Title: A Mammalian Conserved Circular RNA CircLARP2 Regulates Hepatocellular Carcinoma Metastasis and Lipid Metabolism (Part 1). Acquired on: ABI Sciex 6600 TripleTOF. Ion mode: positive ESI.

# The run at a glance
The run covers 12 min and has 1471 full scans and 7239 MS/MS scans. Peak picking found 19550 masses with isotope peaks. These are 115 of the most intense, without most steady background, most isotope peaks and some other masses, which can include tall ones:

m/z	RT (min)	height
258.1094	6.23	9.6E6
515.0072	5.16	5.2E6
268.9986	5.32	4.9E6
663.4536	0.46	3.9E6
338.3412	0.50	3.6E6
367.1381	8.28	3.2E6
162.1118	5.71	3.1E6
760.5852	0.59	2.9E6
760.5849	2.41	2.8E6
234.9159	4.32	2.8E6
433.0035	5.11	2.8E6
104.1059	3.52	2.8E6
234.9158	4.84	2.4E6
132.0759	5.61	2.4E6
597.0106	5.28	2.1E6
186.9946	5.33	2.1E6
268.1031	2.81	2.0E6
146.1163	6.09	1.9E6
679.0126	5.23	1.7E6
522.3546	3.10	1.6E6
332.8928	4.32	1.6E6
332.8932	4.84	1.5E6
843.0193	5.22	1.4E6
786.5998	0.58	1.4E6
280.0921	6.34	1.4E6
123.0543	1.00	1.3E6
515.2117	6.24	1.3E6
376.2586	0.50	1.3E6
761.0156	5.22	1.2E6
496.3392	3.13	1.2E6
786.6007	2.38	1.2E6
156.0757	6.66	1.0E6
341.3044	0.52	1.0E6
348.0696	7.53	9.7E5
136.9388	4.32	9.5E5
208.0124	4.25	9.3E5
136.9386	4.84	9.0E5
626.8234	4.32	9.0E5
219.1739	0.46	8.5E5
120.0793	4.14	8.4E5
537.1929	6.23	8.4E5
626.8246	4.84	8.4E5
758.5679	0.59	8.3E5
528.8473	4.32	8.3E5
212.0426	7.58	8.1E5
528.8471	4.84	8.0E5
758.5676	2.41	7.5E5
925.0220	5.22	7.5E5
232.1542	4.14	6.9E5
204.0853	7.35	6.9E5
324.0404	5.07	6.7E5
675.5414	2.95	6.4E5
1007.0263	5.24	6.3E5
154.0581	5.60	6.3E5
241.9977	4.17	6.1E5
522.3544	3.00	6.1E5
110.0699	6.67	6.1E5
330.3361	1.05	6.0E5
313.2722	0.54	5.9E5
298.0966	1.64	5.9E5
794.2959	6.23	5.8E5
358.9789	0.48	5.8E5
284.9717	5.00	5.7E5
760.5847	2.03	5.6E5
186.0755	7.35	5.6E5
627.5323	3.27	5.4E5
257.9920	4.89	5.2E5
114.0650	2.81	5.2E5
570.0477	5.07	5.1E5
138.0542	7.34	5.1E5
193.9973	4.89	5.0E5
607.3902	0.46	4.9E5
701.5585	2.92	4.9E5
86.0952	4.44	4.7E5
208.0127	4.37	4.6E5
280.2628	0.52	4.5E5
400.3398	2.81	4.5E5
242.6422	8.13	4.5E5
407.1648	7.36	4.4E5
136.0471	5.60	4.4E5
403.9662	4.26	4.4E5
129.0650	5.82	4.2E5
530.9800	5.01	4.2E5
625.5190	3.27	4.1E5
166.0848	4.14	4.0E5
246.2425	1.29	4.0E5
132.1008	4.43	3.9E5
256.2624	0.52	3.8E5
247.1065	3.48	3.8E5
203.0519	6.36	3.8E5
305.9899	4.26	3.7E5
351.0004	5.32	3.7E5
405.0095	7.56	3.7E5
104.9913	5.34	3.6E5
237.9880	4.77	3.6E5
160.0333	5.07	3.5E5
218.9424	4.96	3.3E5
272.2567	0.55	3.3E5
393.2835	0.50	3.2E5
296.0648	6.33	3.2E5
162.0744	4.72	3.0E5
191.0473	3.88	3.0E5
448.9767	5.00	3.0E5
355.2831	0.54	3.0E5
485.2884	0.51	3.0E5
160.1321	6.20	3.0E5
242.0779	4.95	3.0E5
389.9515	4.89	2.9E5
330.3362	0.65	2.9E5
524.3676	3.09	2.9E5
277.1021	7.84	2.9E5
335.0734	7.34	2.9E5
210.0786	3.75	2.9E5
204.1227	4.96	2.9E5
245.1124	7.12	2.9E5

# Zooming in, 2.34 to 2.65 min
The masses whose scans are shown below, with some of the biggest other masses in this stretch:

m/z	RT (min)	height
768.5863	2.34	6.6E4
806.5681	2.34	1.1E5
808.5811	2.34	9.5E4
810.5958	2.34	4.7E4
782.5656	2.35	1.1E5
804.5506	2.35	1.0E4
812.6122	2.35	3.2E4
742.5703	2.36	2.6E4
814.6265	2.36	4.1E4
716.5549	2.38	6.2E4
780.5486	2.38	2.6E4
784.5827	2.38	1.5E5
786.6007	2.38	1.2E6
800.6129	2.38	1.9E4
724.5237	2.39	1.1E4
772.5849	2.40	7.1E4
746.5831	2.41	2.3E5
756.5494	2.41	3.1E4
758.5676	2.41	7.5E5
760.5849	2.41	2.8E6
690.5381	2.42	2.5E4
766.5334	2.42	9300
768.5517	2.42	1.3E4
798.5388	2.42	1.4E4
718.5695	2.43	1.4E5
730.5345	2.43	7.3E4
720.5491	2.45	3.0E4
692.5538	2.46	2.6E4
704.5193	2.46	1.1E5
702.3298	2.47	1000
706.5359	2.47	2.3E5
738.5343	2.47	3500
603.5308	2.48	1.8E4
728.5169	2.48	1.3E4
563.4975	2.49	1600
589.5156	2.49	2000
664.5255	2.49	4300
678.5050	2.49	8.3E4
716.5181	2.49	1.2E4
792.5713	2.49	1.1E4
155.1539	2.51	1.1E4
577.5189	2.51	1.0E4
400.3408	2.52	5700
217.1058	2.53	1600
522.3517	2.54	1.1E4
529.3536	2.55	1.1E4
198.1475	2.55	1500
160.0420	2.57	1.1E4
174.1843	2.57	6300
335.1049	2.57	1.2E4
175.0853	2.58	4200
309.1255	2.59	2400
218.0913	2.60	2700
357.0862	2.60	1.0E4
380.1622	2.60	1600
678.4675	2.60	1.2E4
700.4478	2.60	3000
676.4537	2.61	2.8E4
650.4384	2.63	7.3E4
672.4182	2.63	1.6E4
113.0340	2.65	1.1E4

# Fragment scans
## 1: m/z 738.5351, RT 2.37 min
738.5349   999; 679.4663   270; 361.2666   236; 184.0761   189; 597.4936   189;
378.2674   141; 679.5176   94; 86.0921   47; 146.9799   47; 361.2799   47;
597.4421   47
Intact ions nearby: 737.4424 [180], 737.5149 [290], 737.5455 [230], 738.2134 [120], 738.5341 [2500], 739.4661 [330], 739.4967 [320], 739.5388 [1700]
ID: Probably PC O-32:2, C40H78NO7P, as [M+Na]+. This ion alone may not settle the call. Estimated probability 0.73.
Peak assignments:
m/z 184.0761 C12H10NO+
m/z 597.4421 C38H62O3P+
m/z 679.4663 C37H69NaO7P+ (C3H9N lost)
m/z 738.5349 C40H78NNaO7P+ (precursor)

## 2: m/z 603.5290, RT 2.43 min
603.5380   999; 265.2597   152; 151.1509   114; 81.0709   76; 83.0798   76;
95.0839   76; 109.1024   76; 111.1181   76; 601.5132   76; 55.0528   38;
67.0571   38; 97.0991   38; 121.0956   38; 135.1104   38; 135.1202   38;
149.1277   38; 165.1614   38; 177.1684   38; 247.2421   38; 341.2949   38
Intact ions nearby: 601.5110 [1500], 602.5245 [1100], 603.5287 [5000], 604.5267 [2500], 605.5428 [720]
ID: Ion formula probably C39H71O4+. A better scan would help confirm this.

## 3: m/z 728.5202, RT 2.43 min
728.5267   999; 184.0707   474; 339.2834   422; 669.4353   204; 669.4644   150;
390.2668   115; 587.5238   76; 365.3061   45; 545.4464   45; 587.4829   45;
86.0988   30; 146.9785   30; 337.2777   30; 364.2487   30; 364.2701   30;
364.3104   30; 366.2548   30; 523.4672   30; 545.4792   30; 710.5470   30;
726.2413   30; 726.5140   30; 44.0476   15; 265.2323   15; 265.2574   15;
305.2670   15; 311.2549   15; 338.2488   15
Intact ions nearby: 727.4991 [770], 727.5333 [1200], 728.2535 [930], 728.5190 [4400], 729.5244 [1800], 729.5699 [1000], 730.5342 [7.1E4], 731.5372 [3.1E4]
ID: Ion formula probably C40H75NO8P+.

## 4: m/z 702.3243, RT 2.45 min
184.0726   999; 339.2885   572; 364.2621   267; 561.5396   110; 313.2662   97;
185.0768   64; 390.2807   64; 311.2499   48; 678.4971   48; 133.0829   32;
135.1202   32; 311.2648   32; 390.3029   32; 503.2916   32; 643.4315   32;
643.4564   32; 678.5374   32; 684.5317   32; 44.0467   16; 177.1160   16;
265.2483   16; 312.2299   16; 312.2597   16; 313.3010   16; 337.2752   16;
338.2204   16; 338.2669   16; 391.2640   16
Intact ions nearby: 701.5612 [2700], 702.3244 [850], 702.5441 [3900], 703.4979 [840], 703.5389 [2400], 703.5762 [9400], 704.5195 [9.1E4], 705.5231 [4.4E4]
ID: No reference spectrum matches. No formula scored well. The spectrum may be mixed.

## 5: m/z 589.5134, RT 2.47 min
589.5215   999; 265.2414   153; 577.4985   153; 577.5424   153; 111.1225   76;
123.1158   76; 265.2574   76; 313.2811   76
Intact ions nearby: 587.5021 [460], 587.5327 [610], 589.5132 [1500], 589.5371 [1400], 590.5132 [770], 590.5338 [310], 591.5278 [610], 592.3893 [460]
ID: Ion formula probably C38H69O4+. A better scan would help confirm this.

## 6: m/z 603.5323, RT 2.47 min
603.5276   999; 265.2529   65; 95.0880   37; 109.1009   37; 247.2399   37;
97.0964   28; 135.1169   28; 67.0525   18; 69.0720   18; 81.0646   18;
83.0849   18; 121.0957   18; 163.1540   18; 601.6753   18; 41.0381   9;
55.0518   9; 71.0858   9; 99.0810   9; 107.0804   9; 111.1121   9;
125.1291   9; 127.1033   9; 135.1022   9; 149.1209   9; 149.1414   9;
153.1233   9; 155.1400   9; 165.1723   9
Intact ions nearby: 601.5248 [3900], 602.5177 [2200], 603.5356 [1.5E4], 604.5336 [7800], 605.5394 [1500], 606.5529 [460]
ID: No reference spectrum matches. No formula scored well. Small ions: 163.1540 C6H19N4O+, 135.1169 C10H15+, 121.0957 C4H13N2O2+, 109.1009 C8H13+, 107.0804 C3H11N2O2+, 83.0849 C6H11+, 71.0858 C5H11+, 41.0381 C3H5+.

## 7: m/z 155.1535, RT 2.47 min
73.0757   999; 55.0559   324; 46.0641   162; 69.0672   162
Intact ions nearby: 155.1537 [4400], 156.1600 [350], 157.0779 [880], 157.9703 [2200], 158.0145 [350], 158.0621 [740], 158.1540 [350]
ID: Likely formula C9H18N2 ([M+H]+, ion C9H19N2+). Estimated probability 0.82. Class: Organonitrogen compounds.
Candidates for C9H18N2 [M+H]+, with the chance of each:
N'-cyclohexyl-N,N-dimethylmethanimidamide, CN(C)C=NC1CCCCC1 (26%)
something else (74%)
Peak assignments:
m/z 46.0641 C2H8N+
m/z 73.0757 C3H9N2+ (C6H10 lost)

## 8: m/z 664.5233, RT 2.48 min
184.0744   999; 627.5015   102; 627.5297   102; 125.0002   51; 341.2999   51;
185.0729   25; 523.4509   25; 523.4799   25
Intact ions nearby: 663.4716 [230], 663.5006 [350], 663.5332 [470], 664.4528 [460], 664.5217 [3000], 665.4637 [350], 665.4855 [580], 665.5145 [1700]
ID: Level 3: PC O-28:0 | C36H74NO7P | [M+H]+.
Peak assignments:
m/z 125.0002 C2H6O4P+

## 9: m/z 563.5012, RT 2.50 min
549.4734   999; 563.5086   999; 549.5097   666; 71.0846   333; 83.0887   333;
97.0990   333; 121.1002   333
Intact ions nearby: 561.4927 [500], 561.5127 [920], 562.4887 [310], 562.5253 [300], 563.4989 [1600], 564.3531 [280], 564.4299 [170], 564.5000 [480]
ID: Ion formula probably C36H67O4+. A better scan would help confirm this.

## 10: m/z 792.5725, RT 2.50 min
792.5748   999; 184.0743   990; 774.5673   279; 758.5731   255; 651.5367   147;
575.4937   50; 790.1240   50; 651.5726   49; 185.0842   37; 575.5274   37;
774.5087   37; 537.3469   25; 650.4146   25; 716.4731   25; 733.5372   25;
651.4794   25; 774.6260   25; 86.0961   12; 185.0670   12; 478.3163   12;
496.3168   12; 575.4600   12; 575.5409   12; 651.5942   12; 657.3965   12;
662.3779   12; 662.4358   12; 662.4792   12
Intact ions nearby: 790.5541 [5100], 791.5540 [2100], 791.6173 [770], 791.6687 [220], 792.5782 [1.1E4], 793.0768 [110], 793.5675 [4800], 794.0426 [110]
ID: Probably PC 34:1;O2, C42H82NO10P, as [M+H]+. Estimated probability 0.76.
Peak assignments:
m/z 651.5726 C37H80O6P+
m/z 774.5673 C42H81NO9P+ (H2O lost)
m/z 792.5748 C42H83NO10P+ (precursor)

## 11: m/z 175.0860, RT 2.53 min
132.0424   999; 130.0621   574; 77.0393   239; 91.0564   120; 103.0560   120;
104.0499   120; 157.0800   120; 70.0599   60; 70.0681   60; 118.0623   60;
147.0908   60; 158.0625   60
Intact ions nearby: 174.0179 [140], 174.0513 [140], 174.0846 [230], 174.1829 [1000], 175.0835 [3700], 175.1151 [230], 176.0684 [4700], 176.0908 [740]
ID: Ion formula probably C10H11N2O+. This ion alone may not settle the call. Much of the strong signal is not assigned to this ion.

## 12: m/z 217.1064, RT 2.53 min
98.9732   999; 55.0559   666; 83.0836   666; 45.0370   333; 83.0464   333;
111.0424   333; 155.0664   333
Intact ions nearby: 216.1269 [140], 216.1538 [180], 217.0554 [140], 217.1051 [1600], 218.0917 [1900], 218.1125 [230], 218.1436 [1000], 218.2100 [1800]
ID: Ion formula probably C10H17O5+. This spectrum alone may not be enough to confirm it. Much of the strong signal is not assigned to this ion.

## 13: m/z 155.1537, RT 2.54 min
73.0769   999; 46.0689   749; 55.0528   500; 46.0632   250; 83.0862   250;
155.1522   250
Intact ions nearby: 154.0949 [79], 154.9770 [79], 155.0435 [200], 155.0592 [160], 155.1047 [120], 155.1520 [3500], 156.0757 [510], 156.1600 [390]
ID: Ion formula probably C9H19N2+. Estimated probability 0.88. Class: Organonitrogen compounds.
Candidates for C9H18N2 [M+H]+, with the chance of each:
N-(2-iminopropyl)cyclohexanamine, CC(=N)CNC1CCCCC1 (12%)
N-cyclohexyl-N,N'-dimethylmethanimidamide, CN=CN(C)C1CCCCC1 (3%)
something else (85%)
Peak assignments:
m/z 55.0528 C4H7+
m/z 73.0769 C3H9N2+ (C6H10 lost)
m/z 83.0862 C6H11+ (C3H8N2 lost)

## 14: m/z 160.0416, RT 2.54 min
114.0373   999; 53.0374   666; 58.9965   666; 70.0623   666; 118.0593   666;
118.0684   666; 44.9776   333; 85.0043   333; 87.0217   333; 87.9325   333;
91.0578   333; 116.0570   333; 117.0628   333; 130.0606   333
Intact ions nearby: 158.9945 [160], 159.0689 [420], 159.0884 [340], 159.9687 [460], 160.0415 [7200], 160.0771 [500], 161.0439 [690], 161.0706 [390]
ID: Ion formula probably C6H10NO2S+. Much of the strong signal is not assigned to this ion.

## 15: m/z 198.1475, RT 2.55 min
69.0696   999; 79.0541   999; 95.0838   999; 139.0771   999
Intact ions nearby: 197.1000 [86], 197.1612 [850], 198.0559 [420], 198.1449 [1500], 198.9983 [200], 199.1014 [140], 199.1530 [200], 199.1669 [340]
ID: Ion formula probably C11H20NO2+. Estimated probability 0.59.
Peak assignments:
m/z 69.0696 C5H9+
m/z 79.0541 C6H7+

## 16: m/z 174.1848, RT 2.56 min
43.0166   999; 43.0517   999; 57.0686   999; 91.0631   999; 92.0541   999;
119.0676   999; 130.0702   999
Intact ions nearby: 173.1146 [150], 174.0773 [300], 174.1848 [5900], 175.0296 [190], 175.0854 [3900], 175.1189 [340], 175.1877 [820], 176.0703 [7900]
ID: Ion formula probably C10H24NO+. Much of the strong signal is not assigned to this ion.

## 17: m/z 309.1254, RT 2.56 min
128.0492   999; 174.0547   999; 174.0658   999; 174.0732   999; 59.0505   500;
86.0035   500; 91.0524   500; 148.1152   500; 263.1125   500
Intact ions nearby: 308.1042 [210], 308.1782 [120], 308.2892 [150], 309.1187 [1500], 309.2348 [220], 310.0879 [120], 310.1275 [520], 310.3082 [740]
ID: [M+H]+ of C15H20N2O3S; best candidate, uncertain: benzylpenilloic acid, CC1(C)SC(CNC(=O)Cc2ccccc2)NC1C(=O)O. Estimated probability 0.69.
Candidates for C15H20N2O3S [M+H]+, with the chance of each:
benzylpenilloic acid, CC1(C)SC(CNC(=O)Cc2ccccc2)NC1C(=O)O (69%)
something else (31%)
Peak assignments:
m/z 59.0505 C3H7O+
m/z 128.0492 C9H6N+
m/z 174.0547 C10H8NO2+

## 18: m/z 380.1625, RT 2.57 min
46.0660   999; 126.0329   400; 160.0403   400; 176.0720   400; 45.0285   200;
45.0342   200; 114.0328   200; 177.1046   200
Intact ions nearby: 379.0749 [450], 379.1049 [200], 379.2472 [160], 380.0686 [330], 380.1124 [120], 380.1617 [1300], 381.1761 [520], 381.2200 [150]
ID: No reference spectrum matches. No formula scored well. Small ions: 46.0660 C2H8N+, 45.0342 C2H5O+.

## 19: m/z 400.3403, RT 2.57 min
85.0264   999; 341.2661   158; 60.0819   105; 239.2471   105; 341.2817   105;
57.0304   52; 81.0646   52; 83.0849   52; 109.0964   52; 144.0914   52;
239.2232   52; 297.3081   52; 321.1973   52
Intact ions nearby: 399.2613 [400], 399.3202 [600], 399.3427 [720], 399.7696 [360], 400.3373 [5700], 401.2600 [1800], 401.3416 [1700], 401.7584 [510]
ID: The ion is C23H46NO4+. A better scan would help confirm this.

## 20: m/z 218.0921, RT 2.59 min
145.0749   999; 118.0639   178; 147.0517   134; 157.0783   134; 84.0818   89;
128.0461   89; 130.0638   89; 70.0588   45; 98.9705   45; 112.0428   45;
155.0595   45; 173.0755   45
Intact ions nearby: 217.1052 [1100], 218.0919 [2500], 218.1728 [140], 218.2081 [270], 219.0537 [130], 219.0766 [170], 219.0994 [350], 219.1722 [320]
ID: Likely formula C11H11N3O2 ([M+H]+, ion C11H12N3O2+). Estimated probability 0.84.
Peak assignments:
m/z 118.0639 C8H8N+
m/z 128.0461 C4H6N3O2+ (C7H6 lost)
m/z 130.0638 C9H8N+ (C2H4N2O2 lost)
m/z 145.0749 C9H9N2+ (C2H3NO2 lost)
m/z 155.0595 C10H7N2+ (CH5NO2 lost)

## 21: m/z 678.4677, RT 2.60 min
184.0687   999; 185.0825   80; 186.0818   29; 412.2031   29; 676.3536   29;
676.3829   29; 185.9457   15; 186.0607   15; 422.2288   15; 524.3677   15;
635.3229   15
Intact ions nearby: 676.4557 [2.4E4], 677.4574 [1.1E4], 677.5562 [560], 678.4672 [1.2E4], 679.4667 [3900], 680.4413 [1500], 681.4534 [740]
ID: The ion is C35H69NO9P+. A better scan would help confirm this. Much of the strong signal is not assigned to this ion.

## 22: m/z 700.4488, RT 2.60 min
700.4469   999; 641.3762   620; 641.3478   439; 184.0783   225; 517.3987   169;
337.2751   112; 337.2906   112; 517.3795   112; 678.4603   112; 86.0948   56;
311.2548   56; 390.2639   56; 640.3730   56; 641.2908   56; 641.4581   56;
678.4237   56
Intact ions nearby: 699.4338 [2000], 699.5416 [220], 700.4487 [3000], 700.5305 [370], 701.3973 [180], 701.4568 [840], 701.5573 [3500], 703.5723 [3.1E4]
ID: Likely formula C35H68NO9P ([M+Na]+, ion C35H68NNaO9P+). This ion alone may not settle the call. Estimated probability 0.75.
Peak assignments:
m/z 311.2548 C17H36NaO3+
m/z 337.2751 C21H37O3+
m/z 337.2906 C25H37+
m/z 390.2639 C21H37NNaO4+
m/z 641.3762 C32H59NaO9P+ (C3H9N lost)
m/z 700.4469 C35H68NNaO9P+ (precursor)

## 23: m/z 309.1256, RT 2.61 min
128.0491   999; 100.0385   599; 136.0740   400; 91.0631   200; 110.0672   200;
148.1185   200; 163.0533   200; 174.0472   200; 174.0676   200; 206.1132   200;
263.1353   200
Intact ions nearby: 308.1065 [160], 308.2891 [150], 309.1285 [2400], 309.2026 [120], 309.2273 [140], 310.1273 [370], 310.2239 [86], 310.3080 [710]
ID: Likely benzylpenilloic acid, CC1(C)SC(CNC(=O)Cc2ccccc2)NC1C(=O)O (C15H20N2O3S, [M+H]+). A better scan would help confirm this. Estimated probability 0.74.
Candidates for C15H20N2O3S [M+H]+, with the chance of each:
benzylpenilloic acid, CC1(C)SC(CNC(=O)Cc2ccccc2)NC1C(=O)O (74%)
something else (26%)
Peak assignments:
m/z 100.0385 C4H6NO2+
m/z 128.0491 C9H6N+

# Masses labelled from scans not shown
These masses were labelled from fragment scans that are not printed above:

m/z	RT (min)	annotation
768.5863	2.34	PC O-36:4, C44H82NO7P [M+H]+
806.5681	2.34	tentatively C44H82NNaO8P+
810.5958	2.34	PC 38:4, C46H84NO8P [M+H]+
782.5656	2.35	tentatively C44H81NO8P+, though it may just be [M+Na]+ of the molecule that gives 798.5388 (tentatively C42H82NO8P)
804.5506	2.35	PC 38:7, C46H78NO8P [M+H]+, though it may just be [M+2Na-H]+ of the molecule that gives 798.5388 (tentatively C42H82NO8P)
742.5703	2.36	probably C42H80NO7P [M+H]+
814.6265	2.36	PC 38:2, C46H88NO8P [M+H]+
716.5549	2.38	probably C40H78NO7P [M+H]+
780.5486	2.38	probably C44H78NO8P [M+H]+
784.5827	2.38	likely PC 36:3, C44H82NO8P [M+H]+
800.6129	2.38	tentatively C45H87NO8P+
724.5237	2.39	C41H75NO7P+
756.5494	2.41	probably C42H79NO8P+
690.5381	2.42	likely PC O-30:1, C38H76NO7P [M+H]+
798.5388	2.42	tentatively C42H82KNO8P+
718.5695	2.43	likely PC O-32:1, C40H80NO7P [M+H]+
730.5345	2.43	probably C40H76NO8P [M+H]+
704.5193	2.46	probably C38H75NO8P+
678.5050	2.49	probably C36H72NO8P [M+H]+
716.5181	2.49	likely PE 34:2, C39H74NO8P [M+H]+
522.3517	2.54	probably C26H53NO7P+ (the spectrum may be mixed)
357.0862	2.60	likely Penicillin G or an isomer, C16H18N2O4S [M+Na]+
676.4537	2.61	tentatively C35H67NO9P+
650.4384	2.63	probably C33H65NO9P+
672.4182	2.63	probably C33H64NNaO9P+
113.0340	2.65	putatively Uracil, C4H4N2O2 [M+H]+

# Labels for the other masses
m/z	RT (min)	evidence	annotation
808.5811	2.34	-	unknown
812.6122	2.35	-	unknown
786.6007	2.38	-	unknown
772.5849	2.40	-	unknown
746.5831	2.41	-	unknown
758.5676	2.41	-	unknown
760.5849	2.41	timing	probably [M+H]+ of the molecule that gives 798.5388 (tentatively C42H82NO8P)
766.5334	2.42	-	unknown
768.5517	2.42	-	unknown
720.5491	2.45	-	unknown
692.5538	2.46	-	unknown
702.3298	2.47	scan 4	unknown
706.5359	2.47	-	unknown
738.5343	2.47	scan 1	likely PC O-32:2, C40H78NO7P [M+Na]+
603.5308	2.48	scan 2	tentatively C39H71O4+
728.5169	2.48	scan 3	tentatively C40H75NO8P+
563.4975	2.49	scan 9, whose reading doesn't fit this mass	unknown
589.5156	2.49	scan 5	tentatively C38H69O4+
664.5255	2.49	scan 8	PC O-28:0, C36H74NO7P [M+H]+
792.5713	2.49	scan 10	likely PC 34:1;O2, C42H82NO10P [M+H]+
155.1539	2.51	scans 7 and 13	probably C9H18N2 [M+H]+
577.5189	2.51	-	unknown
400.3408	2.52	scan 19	probably C23H46NO4+
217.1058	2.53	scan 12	tentatively C10H17O5+ (the spectrum may be mixed)
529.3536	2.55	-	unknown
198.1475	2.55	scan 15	tentatively C11H20NO2+
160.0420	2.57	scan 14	tentatively C6H10NO2S+ (the spectrum may be mixed)
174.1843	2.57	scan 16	tentatively C10H24NO+ (the spectrum may be mixed)
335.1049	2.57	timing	probably [M+H]+ of the molecule that gives 357.0862 (likely Penicillin G or an isomer)
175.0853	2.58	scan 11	tentatively C10H11N2O+ (the spectrum may be mixed)
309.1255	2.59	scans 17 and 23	likely benzylpenilloic acid, C15H20N2O3S [M+H]+
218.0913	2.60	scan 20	probably C11H11N3O2 [M+H]+
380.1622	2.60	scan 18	unknown
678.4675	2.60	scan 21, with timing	probably [M+H]+ of the molecule that gives 700.4478 (C35H68NO9P)
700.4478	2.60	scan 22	probably C35H68NO9P [M+Na]+

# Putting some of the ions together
- At 2.42 min, 2 masses probably come from one molecule, C42H82NO8P: 798.5388 [M+K]+ and 760.5849 [M+H]+.
- At 2.60 min, 2 masses probably come from one molecule, likely Penicillin G or an isomer (C16H18N2O4S): 357.0862 [M+Na]+ and 335.1049 [M+H]+.
- At 2.60 min, 2 masses probably come from one molecule, C35H68NO9P: 700.4478 [M+Na]+ and 678.4675 [M+H]+.